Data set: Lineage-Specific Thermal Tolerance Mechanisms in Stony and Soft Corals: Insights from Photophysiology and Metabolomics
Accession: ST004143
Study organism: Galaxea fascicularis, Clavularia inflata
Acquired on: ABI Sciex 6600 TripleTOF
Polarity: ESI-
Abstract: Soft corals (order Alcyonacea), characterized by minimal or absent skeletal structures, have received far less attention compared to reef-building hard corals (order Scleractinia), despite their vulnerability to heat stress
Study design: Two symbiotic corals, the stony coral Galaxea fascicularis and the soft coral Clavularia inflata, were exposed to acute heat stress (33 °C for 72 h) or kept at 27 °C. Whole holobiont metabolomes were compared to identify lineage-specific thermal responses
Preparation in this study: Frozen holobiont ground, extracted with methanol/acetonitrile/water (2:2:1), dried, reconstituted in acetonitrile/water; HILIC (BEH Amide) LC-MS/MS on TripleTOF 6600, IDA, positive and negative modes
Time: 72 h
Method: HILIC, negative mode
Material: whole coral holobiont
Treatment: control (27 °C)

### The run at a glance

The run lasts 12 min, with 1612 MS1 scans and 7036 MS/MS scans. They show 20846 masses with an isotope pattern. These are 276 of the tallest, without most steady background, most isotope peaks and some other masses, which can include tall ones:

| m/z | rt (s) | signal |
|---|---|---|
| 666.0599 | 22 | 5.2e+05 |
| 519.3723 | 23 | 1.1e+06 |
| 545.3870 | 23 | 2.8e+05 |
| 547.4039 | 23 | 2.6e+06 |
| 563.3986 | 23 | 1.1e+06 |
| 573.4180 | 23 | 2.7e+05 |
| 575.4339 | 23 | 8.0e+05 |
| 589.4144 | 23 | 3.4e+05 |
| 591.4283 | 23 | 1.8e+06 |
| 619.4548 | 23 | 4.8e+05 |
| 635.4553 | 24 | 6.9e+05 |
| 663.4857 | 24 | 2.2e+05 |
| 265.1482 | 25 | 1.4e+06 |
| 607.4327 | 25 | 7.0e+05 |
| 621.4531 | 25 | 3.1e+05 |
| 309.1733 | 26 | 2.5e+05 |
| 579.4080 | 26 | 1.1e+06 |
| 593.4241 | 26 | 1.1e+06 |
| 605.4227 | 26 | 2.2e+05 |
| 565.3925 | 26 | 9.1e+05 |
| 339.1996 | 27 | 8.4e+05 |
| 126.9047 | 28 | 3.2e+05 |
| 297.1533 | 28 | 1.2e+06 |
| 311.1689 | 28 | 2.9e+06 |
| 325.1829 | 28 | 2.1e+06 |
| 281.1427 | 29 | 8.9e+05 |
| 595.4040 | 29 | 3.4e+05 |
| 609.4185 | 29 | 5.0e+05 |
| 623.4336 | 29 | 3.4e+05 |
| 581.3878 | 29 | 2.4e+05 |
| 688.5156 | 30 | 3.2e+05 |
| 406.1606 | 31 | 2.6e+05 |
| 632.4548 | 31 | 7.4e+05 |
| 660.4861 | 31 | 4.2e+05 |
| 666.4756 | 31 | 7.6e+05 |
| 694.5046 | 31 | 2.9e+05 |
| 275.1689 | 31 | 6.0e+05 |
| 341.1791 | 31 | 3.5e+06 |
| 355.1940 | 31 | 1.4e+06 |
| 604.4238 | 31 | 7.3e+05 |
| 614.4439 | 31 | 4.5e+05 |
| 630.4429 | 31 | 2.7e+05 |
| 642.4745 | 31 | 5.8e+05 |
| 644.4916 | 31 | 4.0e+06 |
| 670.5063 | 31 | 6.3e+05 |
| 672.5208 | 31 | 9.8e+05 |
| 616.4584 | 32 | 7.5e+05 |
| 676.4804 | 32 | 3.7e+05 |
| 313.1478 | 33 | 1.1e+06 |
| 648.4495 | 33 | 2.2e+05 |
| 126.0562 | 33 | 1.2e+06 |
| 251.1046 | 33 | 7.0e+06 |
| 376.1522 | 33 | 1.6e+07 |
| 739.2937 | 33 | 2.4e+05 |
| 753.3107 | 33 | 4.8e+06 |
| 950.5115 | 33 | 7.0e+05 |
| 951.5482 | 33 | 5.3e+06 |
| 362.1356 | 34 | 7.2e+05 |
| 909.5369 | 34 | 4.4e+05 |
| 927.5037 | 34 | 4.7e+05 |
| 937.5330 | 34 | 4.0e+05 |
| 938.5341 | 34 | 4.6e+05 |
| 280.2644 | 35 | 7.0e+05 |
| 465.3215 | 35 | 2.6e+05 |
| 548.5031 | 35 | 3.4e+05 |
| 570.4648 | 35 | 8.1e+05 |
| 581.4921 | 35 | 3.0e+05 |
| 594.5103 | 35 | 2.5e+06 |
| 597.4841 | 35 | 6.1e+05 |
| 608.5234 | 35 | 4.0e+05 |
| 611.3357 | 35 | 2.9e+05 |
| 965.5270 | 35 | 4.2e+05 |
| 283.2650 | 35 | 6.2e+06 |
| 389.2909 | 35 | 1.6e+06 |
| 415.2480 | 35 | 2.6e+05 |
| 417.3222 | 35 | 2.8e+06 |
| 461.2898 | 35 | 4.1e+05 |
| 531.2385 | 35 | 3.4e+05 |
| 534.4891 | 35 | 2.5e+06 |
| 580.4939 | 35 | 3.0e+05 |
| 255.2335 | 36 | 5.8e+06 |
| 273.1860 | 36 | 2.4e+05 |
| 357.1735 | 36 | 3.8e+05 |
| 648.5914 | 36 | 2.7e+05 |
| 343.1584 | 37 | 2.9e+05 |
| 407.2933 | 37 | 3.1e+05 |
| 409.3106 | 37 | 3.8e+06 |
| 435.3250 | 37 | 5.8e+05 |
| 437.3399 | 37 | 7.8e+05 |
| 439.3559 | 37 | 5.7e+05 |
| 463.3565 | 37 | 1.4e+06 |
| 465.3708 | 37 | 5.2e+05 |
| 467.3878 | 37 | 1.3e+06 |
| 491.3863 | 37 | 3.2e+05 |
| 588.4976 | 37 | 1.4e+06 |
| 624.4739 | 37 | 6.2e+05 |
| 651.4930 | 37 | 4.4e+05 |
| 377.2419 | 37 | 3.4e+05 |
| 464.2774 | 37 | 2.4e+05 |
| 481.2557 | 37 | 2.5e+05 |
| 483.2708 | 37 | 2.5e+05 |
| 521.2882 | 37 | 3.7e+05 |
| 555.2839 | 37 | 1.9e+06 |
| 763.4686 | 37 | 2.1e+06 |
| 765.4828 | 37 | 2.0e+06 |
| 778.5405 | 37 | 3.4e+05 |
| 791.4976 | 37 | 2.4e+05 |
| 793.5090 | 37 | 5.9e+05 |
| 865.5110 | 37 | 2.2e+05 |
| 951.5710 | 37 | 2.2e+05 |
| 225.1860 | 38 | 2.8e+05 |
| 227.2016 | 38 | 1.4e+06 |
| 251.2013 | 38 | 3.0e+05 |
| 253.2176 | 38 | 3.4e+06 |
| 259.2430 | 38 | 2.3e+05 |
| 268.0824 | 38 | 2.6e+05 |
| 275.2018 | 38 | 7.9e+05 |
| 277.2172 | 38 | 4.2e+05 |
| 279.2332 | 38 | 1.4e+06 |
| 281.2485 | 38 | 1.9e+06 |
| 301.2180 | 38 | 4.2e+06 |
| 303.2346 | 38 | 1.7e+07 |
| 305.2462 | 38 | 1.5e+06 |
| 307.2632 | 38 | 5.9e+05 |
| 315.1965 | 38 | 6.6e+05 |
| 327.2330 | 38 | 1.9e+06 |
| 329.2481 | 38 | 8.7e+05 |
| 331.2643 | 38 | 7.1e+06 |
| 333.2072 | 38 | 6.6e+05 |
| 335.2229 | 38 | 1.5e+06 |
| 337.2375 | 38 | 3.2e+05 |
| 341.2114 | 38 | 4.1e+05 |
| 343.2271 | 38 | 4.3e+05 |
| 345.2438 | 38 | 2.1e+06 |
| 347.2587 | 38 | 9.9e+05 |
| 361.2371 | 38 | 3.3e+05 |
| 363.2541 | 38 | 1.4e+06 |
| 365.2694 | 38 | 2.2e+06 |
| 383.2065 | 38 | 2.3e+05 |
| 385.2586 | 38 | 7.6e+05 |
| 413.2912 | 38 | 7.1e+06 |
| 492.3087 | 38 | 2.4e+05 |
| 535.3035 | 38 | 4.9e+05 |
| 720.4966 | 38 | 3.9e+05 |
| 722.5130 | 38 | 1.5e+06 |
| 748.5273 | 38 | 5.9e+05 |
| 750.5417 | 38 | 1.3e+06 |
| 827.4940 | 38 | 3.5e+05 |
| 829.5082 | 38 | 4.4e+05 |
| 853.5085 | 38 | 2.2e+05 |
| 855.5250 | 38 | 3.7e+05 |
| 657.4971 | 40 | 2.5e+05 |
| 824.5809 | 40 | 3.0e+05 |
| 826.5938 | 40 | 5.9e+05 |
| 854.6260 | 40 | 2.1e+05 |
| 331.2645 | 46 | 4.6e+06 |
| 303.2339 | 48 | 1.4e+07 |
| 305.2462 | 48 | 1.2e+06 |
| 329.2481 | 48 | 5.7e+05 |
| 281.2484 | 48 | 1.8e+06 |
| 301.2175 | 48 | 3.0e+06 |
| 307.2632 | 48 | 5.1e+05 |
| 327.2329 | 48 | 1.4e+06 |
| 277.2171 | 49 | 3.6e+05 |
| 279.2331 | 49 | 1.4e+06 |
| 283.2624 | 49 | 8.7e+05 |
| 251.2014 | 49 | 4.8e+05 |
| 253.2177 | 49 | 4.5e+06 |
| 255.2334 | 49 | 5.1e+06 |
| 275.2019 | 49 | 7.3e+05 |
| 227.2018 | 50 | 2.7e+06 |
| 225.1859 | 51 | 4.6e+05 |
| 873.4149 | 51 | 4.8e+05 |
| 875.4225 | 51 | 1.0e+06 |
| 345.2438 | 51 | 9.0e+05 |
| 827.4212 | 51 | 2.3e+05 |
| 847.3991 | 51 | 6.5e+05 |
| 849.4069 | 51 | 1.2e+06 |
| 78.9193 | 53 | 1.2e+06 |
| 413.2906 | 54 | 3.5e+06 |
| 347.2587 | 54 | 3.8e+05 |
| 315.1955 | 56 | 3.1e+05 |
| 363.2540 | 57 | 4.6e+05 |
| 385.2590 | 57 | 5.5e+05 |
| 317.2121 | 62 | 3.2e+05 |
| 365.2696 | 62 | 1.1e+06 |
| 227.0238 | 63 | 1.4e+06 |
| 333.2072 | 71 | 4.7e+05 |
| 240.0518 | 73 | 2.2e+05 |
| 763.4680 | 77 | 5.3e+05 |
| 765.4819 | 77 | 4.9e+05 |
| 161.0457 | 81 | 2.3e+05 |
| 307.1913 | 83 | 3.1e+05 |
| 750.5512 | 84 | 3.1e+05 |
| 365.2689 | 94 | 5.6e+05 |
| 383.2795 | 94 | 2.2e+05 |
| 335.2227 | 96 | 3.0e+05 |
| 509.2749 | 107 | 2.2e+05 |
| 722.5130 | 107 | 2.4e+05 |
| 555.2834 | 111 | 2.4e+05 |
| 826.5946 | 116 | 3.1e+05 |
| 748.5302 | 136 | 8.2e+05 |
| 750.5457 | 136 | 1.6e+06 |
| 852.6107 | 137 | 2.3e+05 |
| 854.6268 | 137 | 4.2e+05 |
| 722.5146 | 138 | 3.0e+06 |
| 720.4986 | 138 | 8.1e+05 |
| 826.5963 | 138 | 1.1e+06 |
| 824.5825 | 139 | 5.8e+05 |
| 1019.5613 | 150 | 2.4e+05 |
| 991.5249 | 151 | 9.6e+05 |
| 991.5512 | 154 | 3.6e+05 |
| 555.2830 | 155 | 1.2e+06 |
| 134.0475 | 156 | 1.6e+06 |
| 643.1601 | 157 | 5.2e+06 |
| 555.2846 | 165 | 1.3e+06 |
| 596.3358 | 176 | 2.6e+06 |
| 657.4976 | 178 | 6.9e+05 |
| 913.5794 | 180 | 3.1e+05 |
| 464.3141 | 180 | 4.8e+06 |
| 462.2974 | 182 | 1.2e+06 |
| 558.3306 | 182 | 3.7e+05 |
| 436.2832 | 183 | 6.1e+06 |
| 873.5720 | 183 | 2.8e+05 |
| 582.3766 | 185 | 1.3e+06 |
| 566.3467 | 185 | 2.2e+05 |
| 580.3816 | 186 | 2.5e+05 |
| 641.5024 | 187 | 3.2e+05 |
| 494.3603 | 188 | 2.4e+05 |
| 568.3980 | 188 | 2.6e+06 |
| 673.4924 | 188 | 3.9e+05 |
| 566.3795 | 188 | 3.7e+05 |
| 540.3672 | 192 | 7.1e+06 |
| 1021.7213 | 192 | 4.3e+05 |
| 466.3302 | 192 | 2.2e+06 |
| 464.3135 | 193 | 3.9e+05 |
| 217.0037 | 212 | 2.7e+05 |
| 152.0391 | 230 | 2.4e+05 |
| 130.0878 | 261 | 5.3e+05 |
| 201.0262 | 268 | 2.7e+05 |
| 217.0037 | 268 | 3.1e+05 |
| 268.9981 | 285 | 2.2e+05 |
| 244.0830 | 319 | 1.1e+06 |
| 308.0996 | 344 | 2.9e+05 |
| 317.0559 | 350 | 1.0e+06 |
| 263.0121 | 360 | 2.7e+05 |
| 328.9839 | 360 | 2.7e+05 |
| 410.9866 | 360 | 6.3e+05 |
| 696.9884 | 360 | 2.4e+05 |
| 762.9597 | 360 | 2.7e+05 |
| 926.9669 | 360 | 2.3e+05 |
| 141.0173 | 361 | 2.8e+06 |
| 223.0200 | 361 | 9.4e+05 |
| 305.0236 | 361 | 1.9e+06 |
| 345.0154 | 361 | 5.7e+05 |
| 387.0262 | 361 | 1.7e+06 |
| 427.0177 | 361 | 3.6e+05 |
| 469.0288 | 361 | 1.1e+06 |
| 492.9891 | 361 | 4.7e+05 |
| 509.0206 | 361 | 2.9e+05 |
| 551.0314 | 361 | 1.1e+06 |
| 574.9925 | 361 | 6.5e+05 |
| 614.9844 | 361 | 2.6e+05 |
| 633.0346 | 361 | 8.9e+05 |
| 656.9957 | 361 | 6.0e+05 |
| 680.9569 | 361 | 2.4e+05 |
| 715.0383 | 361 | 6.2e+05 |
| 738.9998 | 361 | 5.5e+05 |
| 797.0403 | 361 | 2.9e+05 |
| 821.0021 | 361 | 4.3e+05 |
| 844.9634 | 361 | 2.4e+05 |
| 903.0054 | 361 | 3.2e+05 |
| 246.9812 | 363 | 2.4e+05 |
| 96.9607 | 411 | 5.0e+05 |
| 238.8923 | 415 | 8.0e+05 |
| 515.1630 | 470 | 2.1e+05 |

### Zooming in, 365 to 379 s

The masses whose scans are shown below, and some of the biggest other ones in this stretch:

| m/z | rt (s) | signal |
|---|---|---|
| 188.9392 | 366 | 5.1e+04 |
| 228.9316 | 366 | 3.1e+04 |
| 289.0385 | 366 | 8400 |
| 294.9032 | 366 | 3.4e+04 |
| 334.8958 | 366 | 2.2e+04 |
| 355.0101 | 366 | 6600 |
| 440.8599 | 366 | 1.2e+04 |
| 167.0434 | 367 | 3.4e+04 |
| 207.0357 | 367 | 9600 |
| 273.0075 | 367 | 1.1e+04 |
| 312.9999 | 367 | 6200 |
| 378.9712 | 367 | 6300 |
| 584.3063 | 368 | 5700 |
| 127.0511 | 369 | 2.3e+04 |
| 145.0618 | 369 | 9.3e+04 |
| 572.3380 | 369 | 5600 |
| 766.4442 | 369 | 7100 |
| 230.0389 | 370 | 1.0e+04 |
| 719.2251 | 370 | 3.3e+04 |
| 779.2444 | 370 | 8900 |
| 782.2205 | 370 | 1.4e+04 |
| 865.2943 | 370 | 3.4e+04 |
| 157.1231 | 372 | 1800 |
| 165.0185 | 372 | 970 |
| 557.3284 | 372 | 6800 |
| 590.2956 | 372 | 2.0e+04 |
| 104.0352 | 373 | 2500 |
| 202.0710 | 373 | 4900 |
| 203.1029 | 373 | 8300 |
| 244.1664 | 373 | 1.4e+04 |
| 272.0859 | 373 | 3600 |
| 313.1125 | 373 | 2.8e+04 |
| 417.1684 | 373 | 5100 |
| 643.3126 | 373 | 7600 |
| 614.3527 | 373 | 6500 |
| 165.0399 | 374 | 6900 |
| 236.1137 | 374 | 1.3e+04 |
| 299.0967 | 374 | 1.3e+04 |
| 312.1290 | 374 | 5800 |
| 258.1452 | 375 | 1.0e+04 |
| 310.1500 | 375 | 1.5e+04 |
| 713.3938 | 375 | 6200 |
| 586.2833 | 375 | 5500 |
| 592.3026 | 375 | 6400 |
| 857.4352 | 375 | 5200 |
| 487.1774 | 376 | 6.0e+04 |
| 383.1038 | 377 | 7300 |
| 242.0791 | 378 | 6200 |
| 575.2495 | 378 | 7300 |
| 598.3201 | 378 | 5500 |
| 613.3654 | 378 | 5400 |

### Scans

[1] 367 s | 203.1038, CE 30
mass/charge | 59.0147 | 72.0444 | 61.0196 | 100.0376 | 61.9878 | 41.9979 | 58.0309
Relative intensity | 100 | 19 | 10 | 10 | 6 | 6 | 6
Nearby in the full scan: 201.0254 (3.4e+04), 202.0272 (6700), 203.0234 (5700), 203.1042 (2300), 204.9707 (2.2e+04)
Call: Ion formula C8H15N2O4-; adduct and structure open.
Fragment ions:
- 59.0147: C2H3O2-
- 41.9979: CNO-

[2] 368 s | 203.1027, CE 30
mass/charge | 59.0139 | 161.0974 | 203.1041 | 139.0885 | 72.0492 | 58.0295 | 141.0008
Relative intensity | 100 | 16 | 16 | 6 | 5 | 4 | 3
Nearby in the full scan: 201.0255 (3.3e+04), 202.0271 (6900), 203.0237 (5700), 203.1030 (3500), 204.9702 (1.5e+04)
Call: Ion formula probably C8H15N2O4-. The spectrum may be mixed.
Fragment ions:
- 203.1041: C8H15N2O4- (precursor)
- 139.0885: C7H11N2O- loss of CH2O2 + H2O
- 59.0139: C2H3O2-
- 58.0295: C2H4NO-
Possible structures for C8H16N2O4 [M-H]- (probability):
- 25% N(6)-acetyl-N(6)-hydroxy-lysine, CC(=O)N(O)CCCCC(N)C(=O)O
- 75% not listed

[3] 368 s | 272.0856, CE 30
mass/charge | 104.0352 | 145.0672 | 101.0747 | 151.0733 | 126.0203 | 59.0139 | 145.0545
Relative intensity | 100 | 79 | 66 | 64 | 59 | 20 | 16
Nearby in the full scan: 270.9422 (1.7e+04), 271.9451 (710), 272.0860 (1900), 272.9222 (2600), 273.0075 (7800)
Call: Low-mass fragments fit 104.0352 C3H6NO3-, 59.0139 C2H3O2-.

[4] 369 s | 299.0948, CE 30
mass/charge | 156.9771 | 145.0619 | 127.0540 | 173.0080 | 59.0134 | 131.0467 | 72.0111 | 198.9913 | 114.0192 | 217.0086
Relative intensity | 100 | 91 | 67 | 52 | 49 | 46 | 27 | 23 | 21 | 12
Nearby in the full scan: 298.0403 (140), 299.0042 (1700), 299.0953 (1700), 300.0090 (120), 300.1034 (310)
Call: Low-mass fragments fit 59.0134 C2H3O2-. The spectrum may be mixed.

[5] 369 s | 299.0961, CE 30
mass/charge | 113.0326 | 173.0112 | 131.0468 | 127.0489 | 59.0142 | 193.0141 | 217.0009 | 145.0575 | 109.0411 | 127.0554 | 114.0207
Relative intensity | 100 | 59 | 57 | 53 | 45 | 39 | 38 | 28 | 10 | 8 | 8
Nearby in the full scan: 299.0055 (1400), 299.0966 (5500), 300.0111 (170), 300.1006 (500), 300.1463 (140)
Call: Low-mass fragments fit 127.0554 C10H7-, 109.0411 C5H5N2O-, 59.0142 C2H3O2-.

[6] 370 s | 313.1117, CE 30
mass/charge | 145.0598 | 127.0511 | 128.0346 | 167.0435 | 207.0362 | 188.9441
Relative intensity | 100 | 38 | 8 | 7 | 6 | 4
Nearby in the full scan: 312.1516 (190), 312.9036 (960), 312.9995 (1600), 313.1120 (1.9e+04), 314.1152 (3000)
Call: Low-mass fragments fit 128.0346 C5H6NO3-, 127.0511 C5H7N2O2-.

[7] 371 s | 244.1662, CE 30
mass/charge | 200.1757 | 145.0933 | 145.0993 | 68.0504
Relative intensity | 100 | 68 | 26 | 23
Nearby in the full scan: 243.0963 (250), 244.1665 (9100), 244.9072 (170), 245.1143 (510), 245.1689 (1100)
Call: Ion C11H22N3O3-, likely [M-H]- of C11H23N3O3; structure open.
Fragment ions:
- 200.1757: C10H22N3O- loss of CO2
- 68.0504: C4H6N-
Possible structures for C11H23N3O3 [M-H]- (probability):
- 40% Valyllysine, CC(C)C(N)C(=O)NC(CCCCN)C(=O)O
- 60% not listed

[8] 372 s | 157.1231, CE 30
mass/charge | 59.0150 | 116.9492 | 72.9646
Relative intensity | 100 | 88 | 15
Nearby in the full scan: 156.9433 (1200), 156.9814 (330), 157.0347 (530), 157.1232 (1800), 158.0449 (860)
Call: Ion formula C9H17O2-; adduct and structure open. A better scan would help confirm this. Some main peaks are unassigned, so the spectrum may be mixed. The spectrum may be mixed.

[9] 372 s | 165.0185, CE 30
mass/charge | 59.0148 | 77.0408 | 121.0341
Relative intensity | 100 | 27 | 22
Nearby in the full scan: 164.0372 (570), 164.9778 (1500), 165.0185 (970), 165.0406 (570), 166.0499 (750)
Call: Ion formula C8H5O4-; adduct and structure open. A better scan would help confirm this. The spectrum may be mixed.

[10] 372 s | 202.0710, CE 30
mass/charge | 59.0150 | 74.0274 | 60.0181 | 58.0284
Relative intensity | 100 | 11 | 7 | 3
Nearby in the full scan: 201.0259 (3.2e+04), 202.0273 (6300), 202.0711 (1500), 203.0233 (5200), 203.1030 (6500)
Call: Ion formula C8H12NO5-; adduct and structure open. A better scan would help confirm this. The spectrum may be mixed.

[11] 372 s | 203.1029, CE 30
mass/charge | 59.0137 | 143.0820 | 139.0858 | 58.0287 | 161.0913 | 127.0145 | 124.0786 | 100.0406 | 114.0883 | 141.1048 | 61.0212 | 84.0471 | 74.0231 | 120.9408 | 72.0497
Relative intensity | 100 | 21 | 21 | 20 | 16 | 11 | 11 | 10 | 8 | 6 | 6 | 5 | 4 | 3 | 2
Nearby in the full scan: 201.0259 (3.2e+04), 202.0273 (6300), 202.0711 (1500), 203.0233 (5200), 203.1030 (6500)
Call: Ion formula probably C8H15N2O4-. A better scan would help confirm this.
Fragment ions:
- 143.0820: C6H11N2O2- loss of C2H4O2
- 100.0406: C4H6NO2-
- 59.0137: C2H3O2-

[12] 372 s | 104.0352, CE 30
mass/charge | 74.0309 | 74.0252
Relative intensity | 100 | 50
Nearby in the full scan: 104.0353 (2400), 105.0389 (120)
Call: Ion C3H6NO3-, likely [M-H]- of C3H7NO3; structure open. Some main peaks are unassigned, so the spectrum may be mixed.

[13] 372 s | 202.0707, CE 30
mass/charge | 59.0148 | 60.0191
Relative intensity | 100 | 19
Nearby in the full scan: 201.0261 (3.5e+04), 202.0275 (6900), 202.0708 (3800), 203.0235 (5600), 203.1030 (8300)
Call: Ion C8H12NO5-, likely [M-H]- of C8H13NO5; structure open. A better scan would help confirm this. The spectrum may be mixed.
Fragment ions:
- 59.0148: C2H3O2-

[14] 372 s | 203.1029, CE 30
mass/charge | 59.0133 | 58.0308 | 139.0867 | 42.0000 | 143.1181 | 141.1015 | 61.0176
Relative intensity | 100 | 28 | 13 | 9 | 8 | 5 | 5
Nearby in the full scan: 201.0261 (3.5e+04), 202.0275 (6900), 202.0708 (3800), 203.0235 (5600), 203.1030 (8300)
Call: Ion formula probably C8H15N2O4-.
Fragment ions:
- 139.0867: C7H11N2O- loss of CH2O2 + H2O
- 59.0133: C2H3O2-
- 58.0308: C2H4NO-
Possible structures for C8H16N2O4 [M-H]- (probability):
- 25% N(6)-acetyl-N(6)-hydroxy-lysine, CC(=O)N(O)CCCCC(N)C(=O)O
- 75% not listed

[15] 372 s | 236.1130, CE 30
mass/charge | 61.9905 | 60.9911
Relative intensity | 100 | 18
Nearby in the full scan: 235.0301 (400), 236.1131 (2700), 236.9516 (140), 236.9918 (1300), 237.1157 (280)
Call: Ion formula probably C9H18NO6-. A better scan would help confirm this. Some main peaks are unassigned, so the spectrum may be mixed.

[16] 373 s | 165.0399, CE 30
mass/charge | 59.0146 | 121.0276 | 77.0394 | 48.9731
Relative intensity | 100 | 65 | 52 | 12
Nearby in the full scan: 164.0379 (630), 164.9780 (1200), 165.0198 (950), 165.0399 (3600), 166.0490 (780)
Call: Ion formula C5H9O6-; adduct and structure open. Some main peaks are unassigned, so the spectrum may be mixed.

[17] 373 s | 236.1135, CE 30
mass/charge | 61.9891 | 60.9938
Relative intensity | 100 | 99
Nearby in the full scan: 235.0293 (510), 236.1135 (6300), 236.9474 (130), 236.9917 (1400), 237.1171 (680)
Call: Ion formula probably C9H18NO6-. A better scan would help confirm this.
Fragment ions:
- 60.9938: CHO3-

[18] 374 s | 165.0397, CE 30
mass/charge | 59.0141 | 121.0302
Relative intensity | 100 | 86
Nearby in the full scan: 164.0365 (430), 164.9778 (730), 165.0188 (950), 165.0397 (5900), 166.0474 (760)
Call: Ion formula C5H9O6-; adduct and structure open.
Fragment ions:
- 59.0141: C2H3O2-
Possible structures (probability):
- 8% Xylonic acid, O=C(O)C(O)C(O)C(O)CO as [M-H]-
- 5% Xylan,Birch, OC1OC(O)C(O)C(O)C1O as [M-H]-
- 3% Glycolaldehyde dimer, OC1COC(O)CO1 as [M+HCOO]-
- 84% not listed

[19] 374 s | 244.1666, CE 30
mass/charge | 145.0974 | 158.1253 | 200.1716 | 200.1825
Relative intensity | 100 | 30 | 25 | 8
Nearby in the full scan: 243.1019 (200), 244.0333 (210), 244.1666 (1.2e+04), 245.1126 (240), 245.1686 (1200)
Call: Ion C11H22N3O3-, likely [M-H]- of C11H23N3O3; structure open. Likely class: Carboxylic acids and derivatives.
Fragment ions:
- 145.0974: C6H13N2O2- loss of C5H9NO
Possible structures for C11H23N3O3 [M-H]- (probability):
- 14% Valyllysine, CC(C)C(N)C(=O)NC(CCCCN)C(=O)O
- 10% CNCCCC(=O)NC(CCCCN)C(=O)O (in silico)
- 5% 2-amino-6-(5-aminopentanoylamino)hexanoic acid, NCCCCC(=O)NCCCCC(N)C(=O)O
- 71% not listed

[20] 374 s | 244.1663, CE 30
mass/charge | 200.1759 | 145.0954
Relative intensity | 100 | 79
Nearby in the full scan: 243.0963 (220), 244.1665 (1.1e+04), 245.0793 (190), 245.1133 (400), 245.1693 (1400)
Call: Ion C11H22N3O3-, likely [M-H]- of C11H23N3O3; structure open. Likely class: Carboxylic acids and derivatives.
Fragment ions:
- 200.1759: C10H22N3O- loss of CO2
Possible structures for C11H23N3O3 [M-H]- (probability):
- 48% Valyllysine, CC(C)C(N)C(=O)NC(CCCCN)C(=O)O
- 4% Lysylvaline, CC(C)C(NC(=O)C(N)CCCCN)C(=O)O
- 48% not listed

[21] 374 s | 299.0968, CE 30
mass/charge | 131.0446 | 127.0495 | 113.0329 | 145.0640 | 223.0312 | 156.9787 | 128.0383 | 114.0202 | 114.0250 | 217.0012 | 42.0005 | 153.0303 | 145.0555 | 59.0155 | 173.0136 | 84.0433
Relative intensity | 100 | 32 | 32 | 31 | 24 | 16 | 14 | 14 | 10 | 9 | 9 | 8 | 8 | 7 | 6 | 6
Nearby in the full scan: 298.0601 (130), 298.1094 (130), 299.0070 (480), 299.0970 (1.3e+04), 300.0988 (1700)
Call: Low-mass fragments fit 114.0202 C4H4NO3-.

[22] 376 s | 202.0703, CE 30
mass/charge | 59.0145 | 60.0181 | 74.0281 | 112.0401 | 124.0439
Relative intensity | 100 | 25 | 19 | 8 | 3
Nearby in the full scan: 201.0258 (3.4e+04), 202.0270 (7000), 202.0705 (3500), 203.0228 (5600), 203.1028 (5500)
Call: Low-mass fragments fit 112.0401 C5H6NO2-, 59.0145 C2H3O2-. The spectrum may be mixed.

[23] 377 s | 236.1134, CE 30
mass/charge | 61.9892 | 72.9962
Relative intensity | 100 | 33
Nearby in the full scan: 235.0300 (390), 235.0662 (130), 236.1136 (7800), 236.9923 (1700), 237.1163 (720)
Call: Ion formula probably C9H18NO6-.

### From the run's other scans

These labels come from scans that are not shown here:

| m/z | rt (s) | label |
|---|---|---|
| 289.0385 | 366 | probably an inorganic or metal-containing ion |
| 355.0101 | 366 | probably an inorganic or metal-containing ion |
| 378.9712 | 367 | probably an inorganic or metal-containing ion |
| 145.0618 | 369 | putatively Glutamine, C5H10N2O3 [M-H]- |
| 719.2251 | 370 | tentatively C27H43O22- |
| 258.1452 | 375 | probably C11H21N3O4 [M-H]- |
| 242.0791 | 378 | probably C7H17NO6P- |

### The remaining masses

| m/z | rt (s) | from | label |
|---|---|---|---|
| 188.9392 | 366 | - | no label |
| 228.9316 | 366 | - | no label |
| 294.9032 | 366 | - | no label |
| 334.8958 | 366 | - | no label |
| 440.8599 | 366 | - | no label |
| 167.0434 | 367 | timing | probably [M+Na-2H]- of the molecule that gives 145.0618 (putatively Glutamine) |
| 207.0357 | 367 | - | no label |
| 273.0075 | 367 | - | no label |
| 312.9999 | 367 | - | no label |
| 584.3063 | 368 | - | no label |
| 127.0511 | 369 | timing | probably [M-H-H2O]- of the molecule that gives 145.0618 (putatively Glutamine) |
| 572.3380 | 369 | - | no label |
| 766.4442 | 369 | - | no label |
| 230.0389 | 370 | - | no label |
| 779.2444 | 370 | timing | probably [M+CH3COO]- of the molecule that gives 719.2251 (tentatively C27H44O22) |
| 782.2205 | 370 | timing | probably [M+NO3]- of the molecule that gives 719.2251 (tentatively C27H44O22) |
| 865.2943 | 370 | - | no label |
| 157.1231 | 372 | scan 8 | probably C9H17O2- (the spectrum may be mixed) |
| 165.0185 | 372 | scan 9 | probably C8H5O4- (the spectrum may be mixed) |
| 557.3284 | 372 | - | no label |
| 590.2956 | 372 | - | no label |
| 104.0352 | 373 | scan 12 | probably C3H7NO3 [M-H]- (the spectrum may be mixed) |
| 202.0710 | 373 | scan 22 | no label |
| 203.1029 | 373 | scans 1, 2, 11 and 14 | C8H15N2O4- |
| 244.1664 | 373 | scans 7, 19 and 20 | probably C11H23N3O3 [M-H]- |
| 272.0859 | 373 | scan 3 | no label |
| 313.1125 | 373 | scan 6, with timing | probably [2M+Na-2H]- of the molecule that gives 145.0618 (putatively Glutamine) |
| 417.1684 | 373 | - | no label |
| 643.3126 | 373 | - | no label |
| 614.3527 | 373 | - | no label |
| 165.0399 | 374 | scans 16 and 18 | probably C5H9O6- (the spectrum may be mixed) |
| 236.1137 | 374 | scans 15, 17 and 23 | tentatively C9H18NO6- (the spectrum may be mixed) |
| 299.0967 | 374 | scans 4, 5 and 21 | no label |
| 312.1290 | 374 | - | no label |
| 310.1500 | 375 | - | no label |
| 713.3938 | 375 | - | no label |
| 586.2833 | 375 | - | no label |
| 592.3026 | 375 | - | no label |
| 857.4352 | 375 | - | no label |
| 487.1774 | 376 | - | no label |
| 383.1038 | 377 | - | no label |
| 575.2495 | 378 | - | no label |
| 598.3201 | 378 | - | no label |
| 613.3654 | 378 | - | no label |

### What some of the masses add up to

- At 369 s, 4 masses probably come from one molecule, putatively Glutamine (C5H10N2O3): 145.0618 [M-H]-, 167.0434 [M+Na-2H]-, 127.0511 [M-H-H2O]- and 313.1125 [2M+Na-2H]-.
- At 370 s, 3 masses probably come from one molecule, C27H44O22: 719.2251 [M-H]-, 779.2444 [M+CH3COO]- and 782.2205 [M+NO3]-.